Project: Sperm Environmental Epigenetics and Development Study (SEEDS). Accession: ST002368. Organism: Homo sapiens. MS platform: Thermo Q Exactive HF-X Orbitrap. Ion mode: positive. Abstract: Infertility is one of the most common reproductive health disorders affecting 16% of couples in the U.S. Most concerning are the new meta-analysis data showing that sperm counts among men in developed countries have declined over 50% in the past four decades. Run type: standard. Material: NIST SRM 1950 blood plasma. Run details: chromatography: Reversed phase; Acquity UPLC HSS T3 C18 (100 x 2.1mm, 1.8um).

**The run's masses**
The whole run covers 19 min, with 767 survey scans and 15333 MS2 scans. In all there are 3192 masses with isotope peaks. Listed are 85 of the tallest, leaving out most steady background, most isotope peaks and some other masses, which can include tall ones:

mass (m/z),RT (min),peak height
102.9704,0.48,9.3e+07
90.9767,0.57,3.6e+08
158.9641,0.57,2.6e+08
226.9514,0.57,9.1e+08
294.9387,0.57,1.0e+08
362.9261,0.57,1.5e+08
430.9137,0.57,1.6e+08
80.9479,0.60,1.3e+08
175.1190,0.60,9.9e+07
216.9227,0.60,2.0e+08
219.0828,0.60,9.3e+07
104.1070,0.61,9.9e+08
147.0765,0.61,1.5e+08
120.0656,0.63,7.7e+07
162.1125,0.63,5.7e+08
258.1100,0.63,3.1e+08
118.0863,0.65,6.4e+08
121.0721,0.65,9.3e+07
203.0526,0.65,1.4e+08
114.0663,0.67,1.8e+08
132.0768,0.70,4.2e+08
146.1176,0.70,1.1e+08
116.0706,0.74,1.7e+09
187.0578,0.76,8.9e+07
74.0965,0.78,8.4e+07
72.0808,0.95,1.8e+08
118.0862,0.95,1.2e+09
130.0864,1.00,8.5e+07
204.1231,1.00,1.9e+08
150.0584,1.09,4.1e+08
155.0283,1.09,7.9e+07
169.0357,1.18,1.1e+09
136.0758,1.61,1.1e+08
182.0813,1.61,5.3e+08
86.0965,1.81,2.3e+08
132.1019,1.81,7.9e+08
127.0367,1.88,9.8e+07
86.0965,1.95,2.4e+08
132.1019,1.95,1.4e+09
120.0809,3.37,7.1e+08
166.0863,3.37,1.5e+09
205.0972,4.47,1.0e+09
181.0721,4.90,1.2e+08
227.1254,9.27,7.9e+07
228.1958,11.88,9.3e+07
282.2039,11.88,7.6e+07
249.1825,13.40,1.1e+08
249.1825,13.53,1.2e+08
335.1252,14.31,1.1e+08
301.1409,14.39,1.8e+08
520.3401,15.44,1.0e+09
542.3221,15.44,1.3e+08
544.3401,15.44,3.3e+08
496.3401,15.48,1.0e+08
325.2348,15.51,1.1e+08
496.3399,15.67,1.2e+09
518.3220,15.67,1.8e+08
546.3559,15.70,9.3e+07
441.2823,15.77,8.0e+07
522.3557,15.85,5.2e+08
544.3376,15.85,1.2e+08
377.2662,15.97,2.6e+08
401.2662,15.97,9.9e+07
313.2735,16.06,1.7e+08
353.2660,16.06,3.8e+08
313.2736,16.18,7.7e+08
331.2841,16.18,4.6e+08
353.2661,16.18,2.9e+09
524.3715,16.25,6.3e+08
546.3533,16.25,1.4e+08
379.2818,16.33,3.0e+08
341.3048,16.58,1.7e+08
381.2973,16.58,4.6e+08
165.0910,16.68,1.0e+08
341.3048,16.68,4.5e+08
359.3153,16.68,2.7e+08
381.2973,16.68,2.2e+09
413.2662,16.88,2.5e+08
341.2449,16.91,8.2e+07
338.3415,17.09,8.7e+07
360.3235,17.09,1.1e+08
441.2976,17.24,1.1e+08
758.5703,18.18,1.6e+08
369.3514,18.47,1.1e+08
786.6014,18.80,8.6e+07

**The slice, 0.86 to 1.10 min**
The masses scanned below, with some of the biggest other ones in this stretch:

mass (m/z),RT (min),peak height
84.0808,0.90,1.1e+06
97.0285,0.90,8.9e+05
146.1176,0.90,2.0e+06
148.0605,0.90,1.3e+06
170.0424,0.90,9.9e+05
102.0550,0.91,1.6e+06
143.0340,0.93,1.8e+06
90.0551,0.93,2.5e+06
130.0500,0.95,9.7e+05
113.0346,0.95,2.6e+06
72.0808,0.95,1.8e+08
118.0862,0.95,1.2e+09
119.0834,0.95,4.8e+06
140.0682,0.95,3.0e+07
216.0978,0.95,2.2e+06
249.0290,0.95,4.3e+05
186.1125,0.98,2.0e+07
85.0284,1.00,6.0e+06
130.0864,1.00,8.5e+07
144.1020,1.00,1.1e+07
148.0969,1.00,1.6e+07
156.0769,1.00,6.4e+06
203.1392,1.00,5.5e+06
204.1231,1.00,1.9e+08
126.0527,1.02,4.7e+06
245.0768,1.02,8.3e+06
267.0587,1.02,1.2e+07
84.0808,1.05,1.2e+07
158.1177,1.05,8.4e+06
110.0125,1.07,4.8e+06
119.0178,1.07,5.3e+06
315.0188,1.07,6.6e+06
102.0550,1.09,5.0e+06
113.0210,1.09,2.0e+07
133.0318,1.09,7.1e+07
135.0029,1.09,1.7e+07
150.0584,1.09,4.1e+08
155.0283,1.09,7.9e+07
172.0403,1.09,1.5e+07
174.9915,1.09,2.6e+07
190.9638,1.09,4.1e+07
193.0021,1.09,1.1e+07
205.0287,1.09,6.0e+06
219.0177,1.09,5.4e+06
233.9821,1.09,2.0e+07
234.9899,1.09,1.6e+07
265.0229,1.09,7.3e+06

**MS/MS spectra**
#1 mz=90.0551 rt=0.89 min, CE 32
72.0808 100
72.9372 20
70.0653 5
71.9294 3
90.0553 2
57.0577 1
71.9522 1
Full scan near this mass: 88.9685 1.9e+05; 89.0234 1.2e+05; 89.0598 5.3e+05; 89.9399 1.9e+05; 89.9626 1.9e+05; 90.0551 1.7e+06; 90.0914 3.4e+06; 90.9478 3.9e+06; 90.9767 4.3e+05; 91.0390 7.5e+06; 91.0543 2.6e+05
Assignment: Composition C3H8NO2+; not identified further. Much of the strong signal is not assigned to this ion. The spectrum may be mixed.

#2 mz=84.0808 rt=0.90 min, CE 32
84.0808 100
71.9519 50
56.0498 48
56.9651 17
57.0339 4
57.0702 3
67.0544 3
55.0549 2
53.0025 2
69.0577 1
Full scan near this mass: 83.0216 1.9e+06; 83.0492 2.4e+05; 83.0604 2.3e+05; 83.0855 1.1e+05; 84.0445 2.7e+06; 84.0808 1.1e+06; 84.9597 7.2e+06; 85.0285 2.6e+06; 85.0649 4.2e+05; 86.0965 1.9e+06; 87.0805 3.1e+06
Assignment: Composition C5H10N+; not identified further. This scan alone may not settle the call. The spectrum may be mixed.

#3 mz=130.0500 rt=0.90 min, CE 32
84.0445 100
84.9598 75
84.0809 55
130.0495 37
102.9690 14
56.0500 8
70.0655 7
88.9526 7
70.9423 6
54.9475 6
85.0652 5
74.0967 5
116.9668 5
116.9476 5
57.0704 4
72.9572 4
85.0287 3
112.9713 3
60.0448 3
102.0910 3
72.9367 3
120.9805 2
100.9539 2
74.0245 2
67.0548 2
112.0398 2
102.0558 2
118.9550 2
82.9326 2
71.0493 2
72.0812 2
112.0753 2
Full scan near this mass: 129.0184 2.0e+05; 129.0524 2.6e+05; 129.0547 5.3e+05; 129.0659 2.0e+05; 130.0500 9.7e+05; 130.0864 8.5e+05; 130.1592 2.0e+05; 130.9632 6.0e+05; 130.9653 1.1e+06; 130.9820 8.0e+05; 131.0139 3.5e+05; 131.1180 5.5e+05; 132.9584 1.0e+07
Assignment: Tentatively glutamic acid, NC(CCC(=O)O)C(=O)O or a related isomer (C5H9NO4, [M+H-H2O]+). The spectrum may be mixed.

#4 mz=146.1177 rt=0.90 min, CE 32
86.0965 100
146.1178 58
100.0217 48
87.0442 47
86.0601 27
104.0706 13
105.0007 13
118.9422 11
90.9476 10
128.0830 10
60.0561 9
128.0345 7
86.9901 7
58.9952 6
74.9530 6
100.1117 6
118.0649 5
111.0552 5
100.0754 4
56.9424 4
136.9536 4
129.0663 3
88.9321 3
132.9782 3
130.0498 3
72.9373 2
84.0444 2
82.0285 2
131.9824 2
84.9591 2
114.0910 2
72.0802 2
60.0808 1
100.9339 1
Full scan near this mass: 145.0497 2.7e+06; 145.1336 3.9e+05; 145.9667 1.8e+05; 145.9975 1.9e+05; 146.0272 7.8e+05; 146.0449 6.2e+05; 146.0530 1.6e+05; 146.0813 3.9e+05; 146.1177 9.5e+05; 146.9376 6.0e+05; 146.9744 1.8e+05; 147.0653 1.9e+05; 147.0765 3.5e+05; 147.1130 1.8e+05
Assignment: Composition C7H16NO2+; not identified further. This scan alone may not settle the call. (p = 0.91) The spectrum may be mixed.
Annotated peaks:
- 86.0601 C4H8NO+ (C3H8O lost)
- 86.0965 C5H12N+ (C2H4O2 lost)
- 87.0442 C4H7O2+ (C3H9N lost)
- 100.0754 C5H10NO+ (C2H6O lost)
- 100.1117 C6H14N+ (CH2O2 lost)
- 104.0706 C4H10NO2+ (C3H6 lost)
- 146.1178 C7H16NO2+ precursor

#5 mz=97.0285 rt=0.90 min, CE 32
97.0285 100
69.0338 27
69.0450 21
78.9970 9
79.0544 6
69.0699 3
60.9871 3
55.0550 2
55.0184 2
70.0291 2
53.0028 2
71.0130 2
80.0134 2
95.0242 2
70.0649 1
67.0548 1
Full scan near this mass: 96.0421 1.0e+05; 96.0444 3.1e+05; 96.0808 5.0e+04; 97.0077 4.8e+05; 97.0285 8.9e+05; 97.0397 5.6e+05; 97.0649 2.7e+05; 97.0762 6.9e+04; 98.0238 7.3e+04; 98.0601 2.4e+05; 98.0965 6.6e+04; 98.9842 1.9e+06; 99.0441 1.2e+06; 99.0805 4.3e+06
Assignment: C5H5O2+; most likely C5H4O2 as [M+H]+. No structure assigned. The spectrum may be mixed.

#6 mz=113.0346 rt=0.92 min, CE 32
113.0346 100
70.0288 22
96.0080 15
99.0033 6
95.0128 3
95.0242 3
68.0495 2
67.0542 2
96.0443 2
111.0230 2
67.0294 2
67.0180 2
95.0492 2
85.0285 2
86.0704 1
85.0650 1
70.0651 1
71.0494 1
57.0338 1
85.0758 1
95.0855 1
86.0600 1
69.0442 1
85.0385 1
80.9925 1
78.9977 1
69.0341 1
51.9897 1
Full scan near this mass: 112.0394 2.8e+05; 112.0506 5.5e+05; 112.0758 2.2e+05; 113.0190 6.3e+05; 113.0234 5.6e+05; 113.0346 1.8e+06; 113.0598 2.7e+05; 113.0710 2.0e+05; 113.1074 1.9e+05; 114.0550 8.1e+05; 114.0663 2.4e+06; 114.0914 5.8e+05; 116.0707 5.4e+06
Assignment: [M+H]+ of C4H4N2O2; best candidate, uncertain: Uracil, O=c1cc[nH]c(=O)[nH]1. (p = 0.67) The spectrum may be mixed.
Annotated peaks:
- 57.0338 C3H5O+ (CN2O lost)
- 67.0294 C3H3N2+ (CH2O2 lost)
- 69.0442 C3H5N2+ (CO2 lost)
- 70.0288 C3H4NO+ (HNCO lost)
- 95.0242 C4H3N2O+ (H2O lost)
- 96.0080 C4H2NO2+ (NH3 lost)
- 113.0346 C4H5N2O2+ precursor
Ranked candidates for C4H4N2O2 [M+H]+:
- Uracil, O=c1cc[nH]c(=O)[nH]1: 0.67
- not listed: 0.33

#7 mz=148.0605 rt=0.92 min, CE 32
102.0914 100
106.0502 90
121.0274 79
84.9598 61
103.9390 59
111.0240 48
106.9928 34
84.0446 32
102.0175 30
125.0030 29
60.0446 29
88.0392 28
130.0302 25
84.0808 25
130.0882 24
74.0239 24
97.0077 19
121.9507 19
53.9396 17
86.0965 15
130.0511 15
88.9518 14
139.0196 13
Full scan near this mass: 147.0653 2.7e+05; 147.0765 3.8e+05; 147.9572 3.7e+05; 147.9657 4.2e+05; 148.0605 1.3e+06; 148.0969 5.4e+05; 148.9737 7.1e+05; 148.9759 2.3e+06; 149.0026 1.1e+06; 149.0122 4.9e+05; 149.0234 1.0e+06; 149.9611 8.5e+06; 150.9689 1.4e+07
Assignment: C5H10NO4+; most likely C5H9NO4 as [M+H]+. No structure assigned. The spectrum may be mixed.

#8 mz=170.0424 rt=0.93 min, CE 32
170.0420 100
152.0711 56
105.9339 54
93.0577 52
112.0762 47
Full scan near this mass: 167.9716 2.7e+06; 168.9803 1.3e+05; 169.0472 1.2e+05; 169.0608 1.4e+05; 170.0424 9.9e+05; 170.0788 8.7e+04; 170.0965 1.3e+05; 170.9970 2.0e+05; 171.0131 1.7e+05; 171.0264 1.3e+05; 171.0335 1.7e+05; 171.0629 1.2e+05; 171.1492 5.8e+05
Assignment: Appears at about the same time as scan 7, and together they fit one molecule, C5H9NO4, as [M+H]+ there and [M+Na]+ here. That would make the ion C5H9NNaO4+.

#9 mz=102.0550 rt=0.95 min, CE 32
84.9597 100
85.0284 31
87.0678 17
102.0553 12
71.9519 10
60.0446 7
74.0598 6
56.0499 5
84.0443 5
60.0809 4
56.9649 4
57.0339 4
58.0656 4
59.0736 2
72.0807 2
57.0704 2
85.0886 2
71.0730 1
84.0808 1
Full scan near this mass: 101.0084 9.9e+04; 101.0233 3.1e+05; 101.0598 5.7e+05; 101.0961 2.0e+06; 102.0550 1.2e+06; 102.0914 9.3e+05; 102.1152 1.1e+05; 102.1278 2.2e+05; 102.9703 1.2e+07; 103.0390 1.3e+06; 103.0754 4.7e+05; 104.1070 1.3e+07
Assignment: Composition C4H8NO2+; not identified further. Possibly formed in the source. Much of the strong signal is not assigned to this ion. The spectrum may be mixed.

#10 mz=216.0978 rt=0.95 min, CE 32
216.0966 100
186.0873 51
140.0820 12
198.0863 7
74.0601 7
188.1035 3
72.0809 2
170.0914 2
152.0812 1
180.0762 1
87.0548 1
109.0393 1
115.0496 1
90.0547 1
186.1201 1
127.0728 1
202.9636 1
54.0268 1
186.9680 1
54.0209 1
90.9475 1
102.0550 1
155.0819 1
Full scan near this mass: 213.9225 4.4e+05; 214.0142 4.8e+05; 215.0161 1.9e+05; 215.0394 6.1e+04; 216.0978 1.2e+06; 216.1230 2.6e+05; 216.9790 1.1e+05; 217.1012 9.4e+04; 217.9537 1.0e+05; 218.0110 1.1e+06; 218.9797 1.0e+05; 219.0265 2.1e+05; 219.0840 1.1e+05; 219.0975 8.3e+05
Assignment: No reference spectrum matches. Formula candidates: C8H14N3O4+, score 0.96. The first would be C8H13N3O4 as [M+H]+. Assuming C8H14N3O4+: assigned ions: 188.1035 C7H14N3O3+, 186.0873 C7H12N3O3+, 140.0820 C6H10N3O+, 74.0601 C3H8NO+, 72.0809 C4H10N+. Precursor loses H2O to 198.0863, CH2O to 186.0873.

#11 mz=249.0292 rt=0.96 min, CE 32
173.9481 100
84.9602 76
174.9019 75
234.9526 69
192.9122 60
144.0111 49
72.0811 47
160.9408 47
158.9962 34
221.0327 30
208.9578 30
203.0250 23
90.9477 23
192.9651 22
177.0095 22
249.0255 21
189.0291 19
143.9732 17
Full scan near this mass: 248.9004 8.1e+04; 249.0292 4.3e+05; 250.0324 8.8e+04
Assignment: Reads as inorganic or metal-containing ion. (p = 0.65)

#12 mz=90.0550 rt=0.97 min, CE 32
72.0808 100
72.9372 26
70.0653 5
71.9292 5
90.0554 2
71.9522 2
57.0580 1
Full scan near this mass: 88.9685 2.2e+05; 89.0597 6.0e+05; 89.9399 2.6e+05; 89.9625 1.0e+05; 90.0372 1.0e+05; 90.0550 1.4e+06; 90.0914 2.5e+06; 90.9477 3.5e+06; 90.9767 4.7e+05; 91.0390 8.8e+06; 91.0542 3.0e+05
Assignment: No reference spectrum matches. No formula scored well. The spectrum may be mixed.

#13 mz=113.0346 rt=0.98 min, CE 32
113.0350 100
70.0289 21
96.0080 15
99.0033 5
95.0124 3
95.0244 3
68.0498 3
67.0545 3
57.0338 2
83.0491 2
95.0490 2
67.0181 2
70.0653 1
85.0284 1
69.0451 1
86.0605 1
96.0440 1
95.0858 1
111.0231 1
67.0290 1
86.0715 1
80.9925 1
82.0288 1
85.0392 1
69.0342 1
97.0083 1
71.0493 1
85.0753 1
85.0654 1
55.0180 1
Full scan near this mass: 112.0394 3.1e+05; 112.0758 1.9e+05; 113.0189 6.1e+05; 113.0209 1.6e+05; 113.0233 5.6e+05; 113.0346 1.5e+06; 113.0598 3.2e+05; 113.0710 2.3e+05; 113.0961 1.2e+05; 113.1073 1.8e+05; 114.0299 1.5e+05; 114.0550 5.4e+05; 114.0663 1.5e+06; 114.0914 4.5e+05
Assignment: [M+H]+ of C4H4N2O2; best candidate, uncertain: Uracil, O=c1cc[nH]c(=O)[nH]1. (p = 0.67) The spectrum may be mixed.
Annotated peaks:
- 57.0338 C3H5O+ (CN2O lost)
- 67.0290 C3H3N2+ (CH2O2 lost)
- 69.0451 C3H5N2+ (CO2 lost)
- 70.0289 C3H4NO+ (HNCO lost)
- 85.0392 C3H5N2O+ (CO lost)
- 95.0244 C4H3N2O+ (H2O lost)
- 96.0080 C4H2NO2+ (NH3 lost)
- 113.0350 C4H5N2O2+ precursor
Ranked candidates for C4H4N2O2 [M+H]+:
- Uracil, O=c1cc[nH]c(=O)[nH]1: 0.67
- not listed: 0.33

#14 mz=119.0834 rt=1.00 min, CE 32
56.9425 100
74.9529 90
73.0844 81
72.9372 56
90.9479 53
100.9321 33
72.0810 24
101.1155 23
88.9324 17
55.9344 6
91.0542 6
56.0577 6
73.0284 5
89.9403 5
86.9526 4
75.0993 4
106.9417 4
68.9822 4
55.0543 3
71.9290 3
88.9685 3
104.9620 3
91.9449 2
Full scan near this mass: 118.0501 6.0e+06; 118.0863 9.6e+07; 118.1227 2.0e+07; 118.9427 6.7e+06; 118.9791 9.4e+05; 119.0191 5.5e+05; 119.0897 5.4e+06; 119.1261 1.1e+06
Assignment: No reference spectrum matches. No formula scored well. Small ions: 73.0284 C3H5O2+, 72.0810 C4H10N+. The spectrum may be mixed.

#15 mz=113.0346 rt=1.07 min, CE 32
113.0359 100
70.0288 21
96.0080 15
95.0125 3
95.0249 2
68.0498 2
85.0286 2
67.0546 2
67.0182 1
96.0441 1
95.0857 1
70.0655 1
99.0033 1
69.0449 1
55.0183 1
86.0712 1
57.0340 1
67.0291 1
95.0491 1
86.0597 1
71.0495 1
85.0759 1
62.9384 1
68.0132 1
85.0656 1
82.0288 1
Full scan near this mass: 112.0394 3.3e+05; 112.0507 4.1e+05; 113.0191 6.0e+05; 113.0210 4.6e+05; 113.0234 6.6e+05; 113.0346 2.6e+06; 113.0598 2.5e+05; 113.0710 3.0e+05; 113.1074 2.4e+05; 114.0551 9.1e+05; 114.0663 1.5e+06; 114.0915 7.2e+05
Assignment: [M+H]+ of C4H4N2O2; probably Uracil, O=c1cc[nH]c(=O)[nH]1 or a near isomer. (p = 0.79) The spectrum may be mixed.
Annotated peaks:
- 55.0183 C3H3O+ (CH2N2O lost)
- 57.0340 C3H5O+ (CN2O lost)
- 67.0291 C3H3N2+ (CH2O2 lost)
- 69.0449 C3H5N2+ (CO2 lost)
- 70.0288 C3H4NO+ (HNCO lost)
- 95.0249 C4H3N2O+ (H2O lost)
- 96.0080 C4H2NO2+ (NH3 lost)
- 113.0359 C4H5N2O2+ precursor
Ranked candidates for C4H4N2O2 [M+H]+:
- Uracil, O=c1cc[nH]c(=O)[nH]1: 0.40
- not listed: 0.60

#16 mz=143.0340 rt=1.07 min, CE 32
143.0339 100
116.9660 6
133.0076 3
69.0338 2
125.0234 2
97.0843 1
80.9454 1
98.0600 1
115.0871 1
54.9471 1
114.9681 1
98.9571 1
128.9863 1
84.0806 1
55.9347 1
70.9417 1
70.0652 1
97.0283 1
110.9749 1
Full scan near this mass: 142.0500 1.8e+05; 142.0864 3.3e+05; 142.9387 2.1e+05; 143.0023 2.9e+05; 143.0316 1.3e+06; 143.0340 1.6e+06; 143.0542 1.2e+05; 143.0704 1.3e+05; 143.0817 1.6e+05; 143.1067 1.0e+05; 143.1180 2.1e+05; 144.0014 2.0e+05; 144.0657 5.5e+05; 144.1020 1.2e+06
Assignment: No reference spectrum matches. No formula scored well. Precursor loses H2O to 125.0234, C2H2O3 to 69.0338. Small ions: 125.0234 C6H5O3+, 97.0283 C5H5O2+, 69.0338 C4H5O+. The spectrum may be mixed.

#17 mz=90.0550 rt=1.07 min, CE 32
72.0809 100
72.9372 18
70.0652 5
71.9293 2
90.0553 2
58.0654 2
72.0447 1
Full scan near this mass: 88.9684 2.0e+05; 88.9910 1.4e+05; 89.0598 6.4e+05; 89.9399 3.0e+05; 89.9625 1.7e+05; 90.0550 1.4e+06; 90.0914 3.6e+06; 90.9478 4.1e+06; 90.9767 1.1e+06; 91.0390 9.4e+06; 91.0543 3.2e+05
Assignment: Ion formula probably C3H8NO2+. Much of the strong signal is not assigned to this ion. The spectrum may be mixed.

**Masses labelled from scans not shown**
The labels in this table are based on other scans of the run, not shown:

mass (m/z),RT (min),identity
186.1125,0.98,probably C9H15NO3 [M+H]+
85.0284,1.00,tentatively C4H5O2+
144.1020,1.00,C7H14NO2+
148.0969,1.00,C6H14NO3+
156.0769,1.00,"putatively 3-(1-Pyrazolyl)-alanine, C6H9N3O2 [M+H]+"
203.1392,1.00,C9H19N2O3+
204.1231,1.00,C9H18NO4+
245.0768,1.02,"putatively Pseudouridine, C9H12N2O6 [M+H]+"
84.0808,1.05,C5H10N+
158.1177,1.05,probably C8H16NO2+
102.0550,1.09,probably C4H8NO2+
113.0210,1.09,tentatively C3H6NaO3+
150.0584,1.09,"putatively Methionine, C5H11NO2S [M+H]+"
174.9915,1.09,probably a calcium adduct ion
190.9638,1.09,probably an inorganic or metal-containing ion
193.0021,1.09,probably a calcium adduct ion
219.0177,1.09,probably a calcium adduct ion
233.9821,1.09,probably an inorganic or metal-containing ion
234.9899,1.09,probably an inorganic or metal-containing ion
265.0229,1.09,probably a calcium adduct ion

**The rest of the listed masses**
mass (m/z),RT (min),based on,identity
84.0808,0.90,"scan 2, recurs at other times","probably C5H10N+ (the spectrum may be mixed) (perhaps background, or a peak's tail)"
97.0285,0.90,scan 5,probably C5H4O2 [M+H]+ (the spectrum may be mixed)
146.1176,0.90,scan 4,probably C7H16NO2+ (the spectrum may be mixed)
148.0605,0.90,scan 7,probably C5H9NO4 [M+H]+ (the spectrum may be mixed)
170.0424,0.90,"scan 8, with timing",probably [M+Na]+ of the molecule that gives 148.0605 (C5H9NO4)
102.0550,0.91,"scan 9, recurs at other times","probably C4H8NO2+ (the spectrum may be mixed) (perhaps background, or a peak's tail)"
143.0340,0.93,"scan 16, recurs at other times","unknown (perhaps background, or a peak's tail)"
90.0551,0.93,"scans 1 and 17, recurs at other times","probably C3H8NO2+ (the spectrum may be mixed) (perhaps background, or a peak's tail)"
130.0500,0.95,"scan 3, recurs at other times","tentatively glutamic acid or an isomer, C5H9NO4 [M+H-H2O]+ (the spectrum may be mixed) (perhaps background, or a peak's tail)"
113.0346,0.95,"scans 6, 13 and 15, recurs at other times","likely Uracil or an isomer, C4H4N2O2 [M+H]+ (the spectrum may be mixed) (perhaps background, or a peak's tail)"
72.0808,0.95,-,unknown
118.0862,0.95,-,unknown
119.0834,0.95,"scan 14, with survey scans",probably an isotope peak of 118.0862
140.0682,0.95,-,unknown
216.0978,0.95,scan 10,unknown
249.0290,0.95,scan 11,probably an inorganic or metal-containing ion
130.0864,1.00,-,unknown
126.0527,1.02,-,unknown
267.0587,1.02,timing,probably [M+Na]+ of the molecule that gives 245.0768 (putatively Pseudouridine)
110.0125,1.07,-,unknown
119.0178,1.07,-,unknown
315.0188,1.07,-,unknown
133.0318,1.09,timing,probably [M+H-NH3]+ of the molecule that gives 150.0584 (putatively Methionine)
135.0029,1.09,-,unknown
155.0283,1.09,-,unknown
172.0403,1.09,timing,probably [M+Na]+ of the molecule that gives 150.0584 (putatively Methionine)
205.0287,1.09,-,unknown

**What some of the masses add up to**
- At 0.90 min, 2 masses probably come from one molecule, C5H9NO4: 148.0605 [M+H]+ and 170.0424 [M+Na]+.
- At 1.02 min, 2 masses probably come from one molecule, putatively Pseudouridine (C9H12N2O6): 245.0768 [M+H]+ and 267.0587 [M+Na]+.
- At 1.09 min, 3 masses probably come from one molecule, putatively Methionine (C5H11NO2S): 150.0584 [M+H]+, 172.0403 [M+Na]+ and 133.0318 [M+H-NH3]+.